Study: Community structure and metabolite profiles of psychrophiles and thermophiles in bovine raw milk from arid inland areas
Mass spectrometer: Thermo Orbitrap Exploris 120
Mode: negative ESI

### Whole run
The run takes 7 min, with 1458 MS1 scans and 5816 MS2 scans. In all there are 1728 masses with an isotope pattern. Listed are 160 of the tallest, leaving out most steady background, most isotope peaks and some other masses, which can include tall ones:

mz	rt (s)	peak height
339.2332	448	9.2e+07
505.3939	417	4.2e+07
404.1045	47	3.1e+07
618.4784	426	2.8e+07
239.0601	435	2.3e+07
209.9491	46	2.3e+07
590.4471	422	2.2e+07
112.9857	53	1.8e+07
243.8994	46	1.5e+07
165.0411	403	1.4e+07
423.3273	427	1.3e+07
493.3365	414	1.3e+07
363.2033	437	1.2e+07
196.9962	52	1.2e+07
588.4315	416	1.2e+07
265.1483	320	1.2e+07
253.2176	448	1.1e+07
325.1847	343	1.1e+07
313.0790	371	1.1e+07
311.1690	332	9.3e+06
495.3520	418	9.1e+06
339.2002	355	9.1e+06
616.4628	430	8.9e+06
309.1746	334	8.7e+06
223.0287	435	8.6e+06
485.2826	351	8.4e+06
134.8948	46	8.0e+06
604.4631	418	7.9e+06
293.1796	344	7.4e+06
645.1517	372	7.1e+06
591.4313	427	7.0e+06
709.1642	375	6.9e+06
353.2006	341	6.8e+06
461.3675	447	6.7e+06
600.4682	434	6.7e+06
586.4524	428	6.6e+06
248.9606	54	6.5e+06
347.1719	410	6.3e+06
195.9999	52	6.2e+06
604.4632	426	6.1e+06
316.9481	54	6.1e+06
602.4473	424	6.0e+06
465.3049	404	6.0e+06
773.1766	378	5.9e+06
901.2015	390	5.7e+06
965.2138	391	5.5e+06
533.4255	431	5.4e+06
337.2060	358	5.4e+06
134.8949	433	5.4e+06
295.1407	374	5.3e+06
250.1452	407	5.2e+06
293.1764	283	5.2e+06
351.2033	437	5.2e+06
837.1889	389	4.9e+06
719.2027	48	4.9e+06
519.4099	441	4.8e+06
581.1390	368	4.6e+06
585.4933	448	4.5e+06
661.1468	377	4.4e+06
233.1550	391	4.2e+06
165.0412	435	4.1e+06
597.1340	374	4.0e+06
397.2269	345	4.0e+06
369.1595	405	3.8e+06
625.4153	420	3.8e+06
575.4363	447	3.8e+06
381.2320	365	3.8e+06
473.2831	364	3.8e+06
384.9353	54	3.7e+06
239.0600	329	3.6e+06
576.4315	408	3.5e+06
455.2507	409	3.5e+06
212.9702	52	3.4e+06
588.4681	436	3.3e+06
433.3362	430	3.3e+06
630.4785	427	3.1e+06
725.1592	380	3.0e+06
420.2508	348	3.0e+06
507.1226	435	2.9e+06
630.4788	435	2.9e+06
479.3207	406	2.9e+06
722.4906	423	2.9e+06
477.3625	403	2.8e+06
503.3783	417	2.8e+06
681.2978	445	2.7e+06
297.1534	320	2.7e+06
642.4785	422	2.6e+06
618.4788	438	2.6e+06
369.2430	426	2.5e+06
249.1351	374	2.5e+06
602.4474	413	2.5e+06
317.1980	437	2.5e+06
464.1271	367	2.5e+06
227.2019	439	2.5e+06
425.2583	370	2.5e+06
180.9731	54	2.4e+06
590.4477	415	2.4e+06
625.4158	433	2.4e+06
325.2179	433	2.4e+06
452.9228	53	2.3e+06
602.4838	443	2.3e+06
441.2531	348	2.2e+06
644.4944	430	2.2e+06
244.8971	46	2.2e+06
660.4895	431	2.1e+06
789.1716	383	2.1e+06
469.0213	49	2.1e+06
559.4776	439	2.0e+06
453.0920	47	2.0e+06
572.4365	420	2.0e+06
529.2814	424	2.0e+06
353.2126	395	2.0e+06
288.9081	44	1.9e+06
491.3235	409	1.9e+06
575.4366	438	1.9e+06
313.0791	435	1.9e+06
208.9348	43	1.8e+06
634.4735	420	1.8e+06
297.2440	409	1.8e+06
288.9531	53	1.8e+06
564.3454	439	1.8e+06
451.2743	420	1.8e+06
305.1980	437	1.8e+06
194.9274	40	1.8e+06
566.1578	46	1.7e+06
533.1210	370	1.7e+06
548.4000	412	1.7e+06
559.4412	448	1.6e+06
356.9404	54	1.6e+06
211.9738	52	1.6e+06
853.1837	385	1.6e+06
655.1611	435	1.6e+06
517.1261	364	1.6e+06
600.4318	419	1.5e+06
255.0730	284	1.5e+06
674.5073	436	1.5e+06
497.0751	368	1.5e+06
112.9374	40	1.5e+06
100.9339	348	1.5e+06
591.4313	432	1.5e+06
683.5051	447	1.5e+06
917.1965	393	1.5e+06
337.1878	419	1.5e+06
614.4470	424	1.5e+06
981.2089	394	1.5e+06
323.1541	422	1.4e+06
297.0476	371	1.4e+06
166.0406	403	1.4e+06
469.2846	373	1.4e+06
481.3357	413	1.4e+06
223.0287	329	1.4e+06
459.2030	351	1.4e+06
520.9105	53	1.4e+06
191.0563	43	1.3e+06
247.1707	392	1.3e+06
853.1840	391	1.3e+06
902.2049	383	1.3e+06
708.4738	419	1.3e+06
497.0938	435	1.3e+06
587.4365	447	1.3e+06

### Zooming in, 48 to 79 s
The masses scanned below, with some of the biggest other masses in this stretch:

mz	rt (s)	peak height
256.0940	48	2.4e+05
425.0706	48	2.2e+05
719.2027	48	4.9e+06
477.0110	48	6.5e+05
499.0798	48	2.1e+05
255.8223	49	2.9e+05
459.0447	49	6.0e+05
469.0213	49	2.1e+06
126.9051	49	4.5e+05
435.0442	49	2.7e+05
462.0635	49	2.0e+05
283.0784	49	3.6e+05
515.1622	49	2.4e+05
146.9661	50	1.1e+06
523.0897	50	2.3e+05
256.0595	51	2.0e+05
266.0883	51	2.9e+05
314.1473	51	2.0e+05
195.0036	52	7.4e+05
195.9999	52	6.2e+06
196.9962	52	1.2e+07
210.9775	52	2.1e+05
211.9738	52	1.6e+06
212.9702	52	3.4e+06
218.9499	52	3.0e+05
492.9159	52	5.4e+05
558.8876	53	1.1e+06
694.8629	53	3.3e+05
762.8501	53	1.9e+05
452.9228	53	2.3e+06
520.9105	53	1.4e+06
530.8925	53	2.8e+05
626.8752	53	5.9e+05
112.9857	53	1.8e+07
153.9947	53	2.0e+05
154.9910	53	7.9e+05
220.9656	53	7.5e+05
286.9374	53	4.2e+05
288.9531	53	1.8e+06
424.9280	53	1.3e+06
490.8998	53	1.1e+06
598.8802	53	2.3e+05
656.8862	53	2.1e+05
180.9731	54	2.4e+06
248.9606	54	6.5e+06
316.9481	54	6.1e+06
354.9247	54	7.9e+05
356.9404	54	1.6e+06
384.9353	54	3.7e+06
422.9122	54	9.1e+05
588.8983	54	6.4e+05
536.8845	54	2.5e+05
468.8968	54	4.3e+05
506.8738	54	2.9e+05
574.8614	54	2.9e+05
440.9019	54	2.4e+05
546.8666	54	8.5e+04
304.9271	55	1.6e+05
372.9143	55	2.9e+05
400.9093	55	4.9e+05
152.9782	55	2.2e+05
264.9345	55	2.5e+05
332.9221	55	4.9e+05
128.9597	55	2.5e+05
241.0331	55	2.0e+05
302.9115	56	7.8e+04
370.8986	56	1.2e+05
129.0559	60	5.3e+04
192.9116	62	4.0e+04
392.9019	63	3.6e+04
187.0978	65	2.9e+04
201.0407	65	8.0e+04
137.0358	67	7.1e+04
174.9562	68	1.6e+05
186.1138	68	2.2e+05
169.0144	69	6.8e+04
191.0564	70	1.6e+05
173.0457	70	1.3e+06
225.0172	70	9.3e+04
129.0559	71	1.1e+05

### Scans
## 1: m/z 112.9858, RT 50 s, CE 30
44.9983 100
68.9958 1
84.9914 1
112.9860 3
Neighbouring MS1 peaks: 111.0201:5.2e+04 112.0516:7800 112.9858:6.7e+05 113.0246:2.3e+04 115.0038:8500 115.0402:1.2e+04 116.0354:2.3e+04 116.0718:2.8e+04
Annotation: Ion formula probably C2F3O2-. Much of the strong signal is not assigned to this ion.

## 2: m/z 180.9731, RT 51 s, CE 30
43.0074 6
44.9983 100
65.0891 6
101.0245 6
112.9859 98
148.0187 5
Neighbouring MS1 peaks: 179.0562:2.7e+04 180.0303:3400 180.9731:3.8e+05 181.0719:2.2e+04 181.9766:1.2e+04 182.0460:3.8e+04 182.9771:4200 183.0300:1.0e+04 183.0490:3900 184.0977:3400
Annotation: [M-H+HCOONa]- of C2HF3O2, probably Trifluoroacetic acid, O=C(O)C(F)(F)F. Estimated probability 0.78. Class: Carboxylic acids and derivatives. Another ion of the same compound would help confirm this.
Peak formulas, by exact mass: 44.9983 = CHO2-; 112.9859 = C2F3O2- (loss of CHNaO2)

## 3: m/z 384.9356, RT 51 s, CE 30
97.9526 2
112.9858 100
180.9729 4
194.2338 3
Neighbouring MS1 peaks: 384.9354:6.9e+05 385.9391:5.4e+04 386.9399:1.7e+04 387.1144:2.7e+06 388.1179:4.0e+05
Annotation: Reads as inorganic or metal-containing ion. Estimated probability 0.65.

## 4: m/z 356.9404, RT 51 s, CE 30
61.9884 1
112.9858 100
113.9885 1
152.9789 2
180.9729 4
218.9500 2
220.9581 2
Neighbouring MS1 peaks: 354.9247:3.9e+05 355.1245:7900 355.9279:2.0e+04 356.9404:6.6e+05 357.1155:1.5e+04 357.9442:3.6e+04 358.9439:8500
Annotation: Probably not a sample metabolite as such: salt cluster ion, C5H6O11Na5-. Estimated probability 0.85.

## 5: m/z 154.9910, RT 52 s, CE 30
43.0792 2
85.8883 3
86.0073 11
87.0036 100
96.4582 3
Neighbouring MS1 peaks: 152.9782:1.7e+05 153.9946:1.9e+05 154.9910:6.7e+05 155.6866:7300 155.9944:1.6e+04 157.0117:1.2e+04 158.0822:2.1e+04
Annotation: Ion formula probably C7H4ClO2-. Much of the strong signal is not assigned to this ion.

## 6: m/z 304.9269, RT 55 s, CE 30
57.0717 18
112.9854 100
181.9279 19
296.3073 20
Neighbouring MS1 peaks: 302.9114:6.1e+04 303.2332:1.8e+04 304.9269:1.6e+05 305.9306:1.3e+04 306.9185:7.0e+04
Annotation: Reads as inorganic or metal-containing ion. Estimated probability 0.65.

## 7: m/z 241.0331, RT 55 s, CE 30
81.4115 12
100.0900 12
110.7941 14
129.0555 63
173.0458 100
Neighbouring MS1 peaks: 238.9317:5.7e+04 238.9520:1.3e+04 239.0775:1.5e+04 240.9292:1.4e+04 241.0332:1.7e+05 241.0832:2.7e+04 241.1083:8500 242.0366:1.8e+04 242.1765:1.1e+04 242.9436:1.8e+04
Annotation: C8H10NaO7-; most likely C7H10O5 as [M-H+HCOONa]-. No structure assigned. Another ion of the same compound would help confirm this. Estimated probability 0.70.
Peak formulas, by exact mass: 129.0555 = C6H9O3-; 173.0458 = C7H9O5- (loss of CHNaO2)

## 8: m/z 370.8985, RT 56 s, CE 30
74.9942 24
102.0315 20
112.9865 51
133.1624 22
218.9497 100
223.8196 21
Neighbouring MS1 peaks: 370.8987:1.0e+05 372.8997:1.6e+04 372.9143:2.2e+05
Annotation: Reads as inorganic or metal-containing ion. Estimated probability 0.65.

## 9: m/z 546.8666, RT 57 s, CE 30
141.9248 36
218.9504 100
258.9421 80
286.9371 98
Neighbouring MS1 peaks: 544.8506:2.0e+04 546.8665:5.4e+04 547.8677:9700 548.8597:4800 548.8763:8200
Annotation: Reads as inorganic or metal-containing ion. Estimated probability 0.65.

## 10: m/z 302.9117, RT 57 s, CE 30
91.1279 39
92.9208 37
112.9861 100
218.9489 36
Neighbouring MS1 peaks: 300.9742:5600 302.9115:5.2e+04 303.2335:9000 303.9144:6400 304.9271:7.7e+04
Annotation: Reads as inorganic or metal-containing ion. Estimated probability 0.65.

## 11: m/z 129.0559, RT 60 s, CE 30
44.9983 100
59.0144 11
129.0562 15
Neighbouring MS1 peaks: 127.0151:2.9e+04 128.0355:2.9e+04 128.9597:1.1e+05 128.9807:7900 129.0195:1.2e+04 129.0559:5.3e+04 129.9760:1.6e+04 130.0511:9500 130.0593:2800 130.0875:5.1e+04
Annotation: Ion formula C6H9O3-; adduct and structure open. Estimated probability 0.93.
Peak formulas, by exact mass: 44.9983 = CHO2- (loss of C5H8O); 59.0144 = C2H3O2- (loss of C4H6O); 129.0562 = C6H9O3- precursor

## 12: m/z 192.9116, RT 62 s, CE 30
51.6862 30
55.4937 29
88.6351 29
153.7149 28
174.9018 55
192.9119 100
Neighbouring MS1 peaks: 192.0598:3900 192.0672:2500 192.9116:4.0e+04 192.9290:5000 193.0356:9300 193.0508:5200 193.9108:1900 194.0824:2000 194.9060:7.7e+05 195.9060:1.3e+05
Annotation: Reads as inorganic or metal-containing ion. This scan alone may not settle the call. Estimated probability 0.78.

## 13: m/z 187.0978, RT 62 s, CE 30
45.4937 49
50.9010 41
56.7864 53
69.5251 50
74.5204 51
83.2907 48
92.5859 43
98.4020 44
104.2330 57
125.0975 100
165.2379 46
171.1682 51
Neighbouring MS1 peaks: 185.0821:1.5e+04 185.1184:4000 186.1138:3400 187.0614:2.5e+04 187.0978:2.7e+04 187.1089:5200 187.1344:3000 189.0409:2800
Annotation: C9H15O4-; most likely C9H16O4 as [M-H]-. No structure assigned. Much of the strong signal is not assigned to this ion. The spectrum may be mixed.

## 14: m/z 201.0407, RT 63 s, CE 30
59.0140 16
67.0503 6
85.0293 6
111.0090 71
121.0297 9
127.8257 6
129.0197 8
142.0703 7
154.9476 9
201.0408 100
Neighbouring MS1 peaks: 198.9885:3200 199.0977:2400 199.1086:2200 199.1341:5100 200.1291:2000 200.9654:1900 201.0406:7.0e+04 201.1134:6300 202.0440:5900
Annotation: Ion formula C8H9O6-; adduct and structure open. Estimated probability 1.00.
Peak formulas, by exact mass: 59.0140 = C2H3O2-; 85.0293 = C4H5O2-; 111.0090 = C5H3O3- (loss of C3H6O3); 121.0297 = C7H5O2- (loss of CH4O4); 129.0197 = C5H5O4- (loss of C3H4O2); 201.0408 = C8H9O6- precursor

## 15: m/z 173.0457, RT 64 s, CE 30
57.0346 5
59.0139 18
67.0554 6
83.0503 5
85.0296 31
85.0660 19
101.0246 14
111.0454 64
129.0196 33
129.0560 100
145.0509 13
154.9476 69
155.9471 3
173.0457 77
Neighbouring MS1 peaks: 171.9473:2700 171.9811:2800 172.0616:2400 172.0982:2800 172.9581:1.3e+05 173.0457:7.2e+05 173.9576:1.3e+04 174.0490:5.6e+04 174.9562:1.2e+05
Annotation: C7H9O5-; most likely C7H10O5 as [M-H]-. No structure assigned. Estimated probability 0.99.
Peak formulas, by exact mass: 57.0346 = C3H5O-; 59.0139 = C2H3O2-; 67.0554 = C5H7-; 83.0503 = C5H7O- (loss of C2H2O4); 85.0296 = C4H5O2- (loss of C3H4O3); 85.0660 = C5H9O- (loss of C2O4); 101.0246 = C4H5O3- (loss of C3H4O2); 111.0454 = C6H7O2- (loss of CH2O3); 129.0196 = C5H5O4- (loss of C2H4O); 129.0560 = C6H9O3- (loss of CO2); 145.0509 = C6H9O4- (loss of CO); 173.0457 = C7H9O5- precursor
Chance of each structure for C7H10O5 [M-H]-: 30% 2-Oxoheptanedioic acid, O=C(O)CCCCC(=O)C(=O)O; 5% C=C(C(=O)O)C(O)CCC(=O)O (in silico); 4% 2-(2-oxoethyl)pentanedioic acid, O=CCC(CCC(=O)O)C(=O)O; 3% O=C(O)CCC1OC(=O)CC1O (in silico); 58% not listed

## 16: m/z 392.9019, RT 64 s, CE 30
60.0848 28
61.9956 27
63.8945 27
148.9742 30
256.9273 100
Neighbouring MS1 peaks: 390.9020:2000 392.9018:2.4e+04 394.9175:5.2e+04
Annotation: Reads as inorganic or metal-containing ion. Estimated probability 0.65.

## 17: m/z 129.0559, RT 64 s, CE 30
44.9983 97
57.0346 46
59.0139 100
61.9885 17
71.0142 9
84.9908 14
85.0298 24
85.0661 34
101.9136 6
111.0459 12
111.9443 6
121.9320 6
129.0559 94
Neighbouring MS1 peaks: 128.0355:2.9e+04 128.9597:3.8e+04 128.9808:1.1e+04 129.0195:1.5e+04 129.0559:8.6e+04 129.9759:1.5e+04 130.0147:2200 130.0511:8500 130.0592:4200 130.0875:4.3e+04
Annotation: Ion formula C6H9O3-; adduct and structure open. Estimated probability 1.00.
Peak formulas, by exact mass: 44.9983 = CHO2- (loss of C5H8O); 57.0346 = C3H5O- (loss of C3H4O2); 59.0139 = C2H3O2- (loss of C4H6O); 71.0142 = C3H3O2- (loss of C3H6O); 85.0298 = C4H5O2- (loss of C2H4O); 85.0661 = C5H9O- (loss of CO2); 111.0459 = C6H7O2- (loss of H2O); 129.0559 = C6H9O3- precursor

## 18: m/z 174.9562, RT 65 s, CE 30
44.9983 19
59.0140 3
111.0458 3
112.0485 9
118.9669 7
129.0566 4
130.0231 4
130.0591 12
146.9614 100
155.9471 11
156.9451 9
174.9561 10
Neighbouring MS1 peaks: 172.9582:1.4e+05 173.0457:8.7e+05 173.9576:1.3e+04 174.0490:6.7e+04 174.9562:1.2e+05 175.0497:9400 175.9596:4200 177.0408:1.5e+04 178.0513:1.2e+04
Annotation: Ion formula CH3O8S-; adduct and structure open. May be an in-source fragment. Estimated probability 0.94.
Peak formulas, by exact mass: 44.9983 = CHO2-; 156.9451 = CHO7S- (loss of H2O); 174.9561 = CH3O8S- precursor

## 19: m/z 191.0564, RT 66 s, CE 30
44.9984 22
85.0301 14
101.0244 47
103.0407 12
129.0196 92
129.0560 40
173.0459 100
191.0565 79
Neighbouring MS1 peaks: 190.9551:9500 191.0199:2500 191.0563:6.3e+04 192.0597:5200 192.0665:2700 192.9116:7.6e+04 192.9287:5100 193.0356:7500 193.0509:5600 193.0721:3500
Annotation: Ion formula C7H11O6-; adduct and structure open. Estimated probability 1.00.
Peak formulas, by exact mass: 44.9984 = CHO2-; 85.0301 = C4H5O2-; 101.0244 = C4H5O3- (loss of C3H6O3); 103.0407 = C4H7O3- (loss of C3H4O3); 129.0196 = C5H5O4- (loss of C2H6O2); 129.0560 = C6H9O3- (loss of CH2O3); 173.0459 = C7H9O5- (loss of H2O); 191.0565 = C7H11O6- precursor

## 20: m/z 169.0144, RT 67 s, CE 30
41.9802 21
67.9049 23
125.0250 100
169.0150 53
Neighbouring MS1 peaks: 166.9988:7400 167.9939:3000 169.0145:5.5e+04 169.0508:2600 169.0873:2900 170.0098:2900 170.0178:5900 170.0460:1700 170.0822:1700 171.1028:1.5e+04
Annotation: Ion formula C7H5O5-; adduct and structure open. Estimated probability 1.00.
Peak formulas, by exact mass: 125.0250 = C6H5O3- (loss of CO2); 169.0150 = C7H5O5- precursor

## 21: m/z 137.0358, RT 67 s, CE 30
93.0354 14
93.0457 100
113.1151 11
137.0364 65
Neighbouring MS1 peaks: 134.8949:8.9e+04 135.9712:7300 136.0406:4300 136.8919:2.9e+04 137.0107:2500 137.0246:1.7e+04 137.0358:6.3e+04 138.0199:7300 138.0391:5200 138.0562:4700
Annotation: C6H5N2O2-; most likely C6H6N2O2 as [M-H]-. No structure assigned. Estimated probability 0.99.
Peak formulas, by exact mass: 93.0457 = C5H5N2- (loss of CO2); 137.0364 = C6H5N2O2- precursor
Chance of each structure for C6H6N2O2 [M-H]-: 28% 6-aminonicotinic acid, Nc1ccc(C(=O)O)cn1; 5% 2-aminonicotinic acid, Nc1ncccc1C(=O)O; 4% Urocanic acid, O=C(O)C=Cc1cnc[nH]1; 63% not listed

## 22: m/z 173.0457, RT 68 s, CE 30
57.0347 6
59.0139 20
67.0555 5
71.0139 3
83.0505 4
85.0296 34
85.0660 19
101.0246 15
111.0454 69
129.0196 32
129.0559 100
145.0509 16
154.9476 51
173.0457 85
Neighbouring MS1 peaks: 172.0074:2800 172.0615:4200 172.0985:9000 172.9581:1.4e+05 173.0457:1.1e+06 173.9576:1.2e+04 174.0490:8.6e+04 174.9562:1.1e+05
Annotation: C7H9O5-; most likely C7H10O5 as [M-H]-. No structure assigned. Estimated probability 0.99.
Peak formulas, by exact mass: 57.0347 = C3H5O-; 59.0139 = C2H3O2-; 67.0555 = C5H7-; 83.0505 = C5H7O- (loss of C2H2O4); 85.0296 = C4H5O2- (loss of C3H4O3); 85.0660 = C5H9O- (loss of C2O4); 101.0246 = C4H5O3- (loss of C3H4O2); 111.0454 = C6H7O2- (loss of CH2O3); 129.0196 = C5H5O4- (loss of C2H4O); 129.0559 = C6H9O3- (loss of CO2); 145.0509 = C6H9O4- (loss of CO); 173.0457 = C7H9O5- precursor
Chance of each structure for C7H10O5 [M-H]-: 30% 2-Oxoheptanedioic acid, O=C(O)CCCCC(=O)C(=O)O; 5% C=C(C(=O)O)C(O)CCC(=O)O (in silico); 4% 2-(2-oxoethyl)pentanedioic acid, O=CCC(CCC(=O)O)C(=O)O; 3% O=C(O)CCC1OC(=O)CC1O (in silico); 58% not listed

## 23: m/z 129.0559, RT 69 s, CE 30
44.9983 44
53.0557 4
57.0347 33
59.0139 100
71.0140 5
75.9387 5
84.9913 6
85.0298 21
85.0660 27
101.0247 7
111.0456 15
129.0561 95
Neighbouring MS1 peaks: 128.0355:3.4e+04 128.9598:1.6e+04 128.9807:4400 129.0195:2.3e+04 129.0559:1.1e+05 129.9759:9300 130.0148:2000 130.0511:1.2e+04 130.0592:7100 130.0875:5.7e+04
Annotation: Ion formula C6H9O3-; adduct and structure open. Estimated probability 1.00.
Peak formulas, by exact mass: 44.9983 = CHO2- (loss of C5H8O); 57.0347 = C3H5O- (loss of C3H4O2); 59.0139 = C2H3O2- (loss of C4H6O); 71.0140 = C3H3O2- (loss of C3H6O); 85.0298 = C4H5O2- (loss of C2H4O); 85.0660 = C5H9O- (loss of CO2); 101.0247 = C4H5O3- (loss of C2H4); 111.0456 = C6H7O2- (loss of H2O); 129.0561 = C6H9O3- precursor

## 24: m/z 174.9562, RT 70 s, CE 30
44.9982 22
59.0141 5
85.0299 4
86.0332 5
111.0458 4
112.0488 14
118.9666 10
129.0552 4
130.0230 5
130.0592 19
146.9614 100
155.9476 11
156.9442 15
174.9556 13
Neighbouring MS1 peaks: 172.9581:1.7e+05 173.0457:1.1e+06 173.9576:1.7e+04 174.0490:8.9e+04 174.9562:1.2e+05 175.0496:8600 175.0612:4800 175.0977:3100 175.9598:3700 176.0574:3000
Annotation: Ion formula CH3O8S-; adduct and structure open. May be an in-source fragment. Estimated probability 0.94.
Peak formulas, by exact mass: 44.9982 = CHO2-; 174.9556 = CH3O8S- precursor

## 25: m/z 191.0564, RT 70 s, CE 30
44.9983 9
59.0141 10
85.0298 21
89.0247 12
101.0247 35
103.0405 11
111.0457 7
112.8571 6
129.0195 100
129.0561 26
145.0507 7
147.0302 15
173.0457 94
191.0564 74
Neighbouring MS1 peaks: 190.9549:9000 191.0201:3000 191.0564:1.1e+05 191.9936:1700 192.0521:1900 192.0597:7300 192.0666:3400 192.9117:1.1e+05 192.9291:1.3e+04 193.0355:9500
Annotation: Ion formula C7H11O6-; adduct and structure open. Estimated probability 1.00.
Peak formulas, by exact mass: 44.9983 = CHO2-; 59.0141 = C2H3O2-; 85.0298 = C4H5O2-; 89.0247 = C3H5O3-; 101.0247 = C4H5O3- (loss of C3H6O3); 103.0405 = C4H7O3- (loss of C3H4O3); 111.0457 = C6H7O2- (loss of CH4O4); 129.0195 = C5H5O4- (loss of C2H6O2); 129.0561 = C6H9O3- (loss of CH2O3); 145.0507 = C6H9O4- (loss of CH2O2); 147.0302 = C5H7O5- (loss of C2H4O); 173.0457 = C7H9O5- (loss of H2O); 191.0564 = C7H11O6- precursor

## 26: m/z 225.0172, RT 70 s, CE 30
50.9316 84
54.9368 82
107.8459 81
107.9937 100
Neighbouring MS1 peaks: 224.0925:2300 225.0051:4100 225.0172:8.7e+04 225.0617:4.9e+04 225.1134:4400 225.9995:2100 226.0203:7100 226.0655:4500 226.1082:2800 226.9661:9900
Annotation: Reads as inorganic or metal-containing ion. Estimated probability 0.65.

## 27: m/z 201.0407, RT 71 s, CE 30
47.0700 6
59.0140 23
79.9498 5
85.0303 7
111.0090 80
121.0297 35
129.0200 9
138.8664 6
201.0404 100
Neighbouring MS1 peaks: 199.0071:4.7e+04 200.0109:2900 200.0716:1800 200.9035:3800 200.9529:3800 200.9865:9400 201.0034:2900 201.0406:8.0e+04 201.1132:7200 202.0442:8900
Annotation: Ion formula C8H9O6-; adduct and structure open. Estimated probability 0.99.
Peak formulas, by exact mass: 59.0140 = C2H3O2-; 85.0303 = C4H5O2-; 111.0090 = C5H3O3- (loss of C3H6O3); 121.0297 = C7H5O2- (loss of CH4O4); 129.0200 = C5H5O4- (loss of C3H4O2); 201.0404 = C8H9O6- precursor
Chance of each structure for C8H10O6 [M-H]-: 17% 3-ethoxycarbonylpent-2-enedioic acid, CCOC(=O)C(=CC(=O)O)CC(=O)O; 83% not listed

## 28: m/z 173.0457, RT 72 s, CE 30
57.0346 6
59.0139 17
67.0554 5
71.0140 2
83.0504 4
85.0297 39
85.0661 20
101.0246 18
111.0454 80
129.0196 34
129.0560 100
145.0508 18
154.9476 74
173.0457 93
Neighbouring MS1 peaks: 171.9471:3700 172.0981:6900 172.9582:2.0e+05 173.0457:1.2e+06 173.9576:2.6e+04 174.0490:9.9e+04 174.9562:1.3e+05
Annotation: C7H9O5-; most likely C7H10O5 as [M-H]-. No structure assigned. Estimated probability 0.99.
Peak formulas, by exact mass: 57.0346 = C3H5O-; 59.0139 = C2H3O2-; 67.0554 = C5H7-; 85.0297 = C4H5O2- (loss of C3H4O3); 85.0661 = C5H9O- (loss of C2O4); 101.0246 = C4H5O3- (loss of C3H4O2); 111.0454 = C6H7O2- (loss of CH2O3); 129.0196 = C5H5O4- (loss of C2H4O); 129.0560 = C6H9O3- (loss of CO2); 145.0508 = C6H9O4- (loss of CO); 173.0457 = C7H9O5- precursor
Chance of each structure for C7H10O5 [M-H]-: 30% 2-Oxoheptanedioic acid, O=C(O)CCCCC(=O)C(=O)O; 5% C=C(C(=O)O)C(O)CCC(=O)O (in silico); 4% 2-(2-oxoethyl)pentanedioic acid, O=CCC(CCC(=O)O)C(=O)O; 3% O=C(O)CCC1OC(=O)CC1O (in silico); 58% not listed

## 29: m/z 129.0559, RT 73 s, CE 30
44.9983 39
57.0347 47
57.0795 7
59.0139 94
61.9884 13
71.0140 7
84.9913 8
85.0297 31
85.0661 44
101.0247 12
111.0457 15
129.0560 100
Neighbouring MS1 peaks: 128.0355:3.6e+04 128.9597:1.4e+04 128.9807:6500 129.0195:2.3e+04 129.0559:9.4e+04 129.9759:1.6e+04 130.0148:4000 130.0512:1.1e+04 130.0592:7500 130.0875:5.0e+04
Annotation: Ion formula C6H9O3-; adduct and structure open. Estimated probability 1.00.
Peak formulas, by exact mass: 44.9983 = CHO2- (loss of C5H8O); 57.0347 = C3H5O- (loss of C3H4O2); 59.0139 = C2H3O2- (loss of C4H6O); 71.0140 = C3H3O2- (loss of C3H6O); 85.0297 = C4H5O2- (loss of C2H4O); 85.0661 = C5H9O- (loss of CO2); 101.0247 = C4H5O3- (loss of C2H4); 111.0457 = C6H7O2- (loss of H2O); 129.0560 = C6H9O3- precursor

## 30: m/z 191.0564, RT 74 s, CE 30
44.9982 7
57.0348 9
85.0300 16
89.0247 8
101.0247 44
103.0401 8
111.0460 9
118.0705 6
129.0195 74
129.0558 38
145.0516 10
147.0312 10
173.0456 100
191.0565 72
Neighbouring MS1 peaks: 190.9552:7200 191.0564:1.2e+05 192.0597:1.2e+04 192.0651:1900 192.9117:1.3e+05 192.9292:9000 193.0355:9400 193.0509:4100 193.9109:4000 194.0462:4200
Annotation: Ion formula C7H11O6-; adduct and structure open. Estimated probability 1.00.
Peak formulas, by exact mass: 44.9982 = CHO2-; 57.0348 = C3H5O-; 85.0300 = C4H5O2-; 89.0247 = C3H5O3-; 101.0247 = C4H5O3- (loss of C3H6O3); 103.0401 = C4H7O3- (loss of C3H4O3); 111.0460 = C6H7O2- (loss of CH4O4); 129.0195 = C5H5O4- (loss of C2H6O2); 129.0558 = C6H9O3- (loss of CH2O3); 145.0516 = C6H9O4- (loss of CH2O2); 147.0312 = C5H7O5- (loss of C2H4O); 173.0456 = C7H9O5- (loss of H2O); 191.0565 = C7H11O6- precursor

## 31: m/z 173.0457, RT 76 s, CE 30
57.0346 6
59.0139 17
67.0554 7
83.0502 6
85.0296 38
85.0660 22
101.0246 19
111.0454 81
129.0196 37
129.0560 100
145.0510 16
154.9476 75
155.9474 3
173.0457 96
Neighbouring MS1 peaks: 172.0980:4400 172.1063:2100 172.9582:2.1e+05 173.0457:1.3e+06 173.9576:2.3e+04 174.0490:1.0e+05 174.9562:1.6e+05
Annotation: C7H9O5-; most likely C7H10O5 as [M-H]-. No structure assigned. Estimated probability 0.99.
Peak formulas, by exact mass: 57.0346 = C3H5O-; 59.0139 = C2H3O2-; 67.0554 = C5H7-; 83.0502 = C5H7O- (loss of C2H2O4); 85.0296 = C4H5O2- (loss of C3H4O3); 85.0660 = C5H9O- (loss of C2O4); 101.0246 = C4H5O3- (loss of C3H4O2); 111.0454 = C6H7O2- (loss of CH2O3); 129.0196 = C5H5O4- (loss of C2H4O); 129.0560 = C6H9O3- (loss of CO2); 145.0510 = C6H9O4- (loss of CO); 173.0457 = C7H9O5- precursor
Chance of each structure for C7H10O5 [M-H]-: 30% 2-Oxoheptanedioic acid, O=C(O)CCCCC(=O)C(=O)O; 5% C=C(C(=O)O)C(O)CCC(=O)O (in silico); 4% 2-(2-oxoethyl)pentanedioic acid, O=CCC(CCC(=O)O)C(=O)O; 3% O=C(O)CCC1OC(=O)CC1O (in silico); 58% not listed

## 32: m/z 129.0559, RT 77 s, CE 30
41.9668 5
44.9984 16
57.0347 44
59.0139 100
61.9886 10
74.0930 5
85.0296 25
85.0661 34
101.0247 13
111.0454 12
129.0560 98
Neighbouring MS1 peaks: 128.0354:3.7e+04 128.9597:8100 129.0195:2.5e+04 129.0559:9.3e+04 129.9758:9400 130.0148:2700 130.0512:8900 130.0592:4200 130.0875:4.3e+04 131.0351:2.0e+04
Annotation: Ion formula C6H9O3-; adduct and structure open. Estimated probability 1.00.
Peak formulas, by exact mass: 44.9984 = CHO2- (loss of C5H8O); 57.0347 = C3H5O- (loss of C3H4O2); 59.0139 = C2H3O2- (loss of C4H6O); 85.0296 = C4H5O2- (loss of C2H4O); 85.0661 = C5H9O- (loss of CO2); 101.0247 = C4H5O3- (loss of C2H4); 111.0454 = C6H7O2- (loss of H2O); 129.0560 = C6H9O3- precursor

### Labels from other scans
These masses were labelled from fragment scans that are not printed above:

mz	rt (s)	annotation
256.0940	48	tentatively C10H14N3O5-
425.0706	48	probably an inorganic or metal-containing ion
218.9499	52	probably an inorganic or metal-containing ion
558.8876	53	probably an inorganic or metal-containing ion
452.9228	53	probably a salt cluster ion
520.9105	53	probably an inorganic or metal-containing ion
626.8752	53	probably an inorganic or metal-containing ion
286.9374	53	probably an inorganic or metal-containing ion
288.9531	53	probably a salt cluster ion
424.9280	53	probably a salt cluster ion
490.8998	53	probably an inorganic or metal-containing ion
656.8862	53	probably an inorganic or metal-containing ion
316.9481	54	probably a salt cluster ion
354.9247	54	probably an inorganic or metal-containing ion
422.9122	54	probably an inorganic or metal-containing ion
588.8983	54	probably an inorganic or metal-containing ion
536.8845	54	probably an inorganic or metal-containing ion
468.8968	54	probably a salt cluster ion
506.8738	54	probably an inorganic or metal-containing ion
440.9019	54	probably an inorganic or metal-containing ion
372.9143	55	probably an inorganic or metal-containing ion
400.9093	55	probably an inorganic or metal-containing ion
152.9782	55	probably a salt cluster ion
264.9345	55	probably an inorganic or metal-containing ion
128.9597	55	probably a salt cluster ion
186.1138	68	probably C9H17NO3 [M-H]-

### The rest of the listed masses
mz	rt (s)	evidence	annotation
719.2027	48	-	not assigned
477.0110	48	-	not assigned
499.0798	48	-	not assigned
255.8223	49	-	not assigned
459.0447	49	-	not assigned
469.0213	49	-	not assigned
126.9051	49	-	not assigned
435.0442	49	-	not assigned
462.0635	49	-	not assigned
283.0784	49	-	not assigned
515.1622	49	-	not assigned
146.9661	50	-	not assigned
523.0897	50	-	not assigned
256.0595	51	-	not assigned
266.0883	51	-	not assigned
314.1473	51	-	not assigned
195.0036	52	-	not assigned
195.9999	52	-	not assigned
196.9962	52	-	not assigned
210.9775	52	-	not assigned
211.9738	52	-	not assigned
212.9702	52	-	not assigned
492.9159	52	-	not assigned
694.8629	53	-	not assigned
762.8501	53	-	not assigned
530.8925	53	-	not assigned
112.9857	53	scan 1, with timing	probably [M-H]- of the molecule that gives 180.9731 (likely Trifluoroacetic acid), usually a lab contaminant
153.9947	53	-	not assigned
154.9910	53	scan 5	tentatively C7H4ClO2- (the spectrum may be mixed)
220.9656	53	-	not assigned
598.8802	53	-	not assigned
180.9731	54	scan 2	likely Trifluoroacetic acid, C2HF3O2 [M-H+HCOONa]-, usually a lab contaminant
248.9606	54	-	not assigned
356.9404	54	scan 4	probably a salt cluster ion
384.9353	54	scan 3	probably an inorganic or metal-containing ion
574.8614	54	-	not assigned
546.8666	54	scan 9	probably an inorganic or metal-containing ion
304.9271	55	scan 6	probably an inorganic or metal-containing ion
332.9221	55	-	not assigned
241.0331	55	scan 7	probably C7H10O5 [M-H+HCOONa]-
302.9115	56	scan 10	probably an inorganic or metal-containing ion
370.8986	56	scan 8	probably an inorganic or metal-containing ion
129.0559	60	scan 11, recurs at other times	C6H9O3- (perhaps background, or a peak's tail)
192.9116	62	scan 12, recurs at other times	probably an inorganic or metal-containing ion (perhaps background, or a peak's tail)
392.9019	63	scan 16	probably an inorganic or metal-containing ion
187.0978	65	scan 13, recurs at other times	probably C9H16O4 [M-H]- (the spectrum may be mixed) (perhaps background, or a peak's tail)
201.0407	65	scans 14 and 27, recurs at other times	C8H9O6- (perhaps background, or a peak's tail)
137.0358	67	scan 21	probably C6H6N2O2 [M-H]-
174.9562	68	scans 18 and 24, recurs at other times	probably CH3O8S- (perhaps background, or a peak's tail)
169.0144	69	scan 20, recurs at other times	C7H5O5- (perhaps background, or a peak's tail)
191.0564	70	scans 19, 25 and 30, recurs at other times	C7H11O6- (perhaps background, or a peak's tail)
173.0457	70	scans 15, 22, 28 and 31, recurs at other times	probably C7H10O5 [M-H]- (perhaps background, or a peak's tail)
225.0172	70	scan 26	probably an inorganic or metal-containing ion
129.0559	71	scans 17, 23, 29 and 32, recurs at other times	C6H9O3- (perhaps background, or a peak's tail)

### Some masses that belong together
- At 54 s, 2 masses probably come from one molecule, likely Trifluoroacetic acid (C2HF3O2), usually a lab contaminant: 180.9731 [M-H+HCOONa]- and 112.9857 [M-H]-.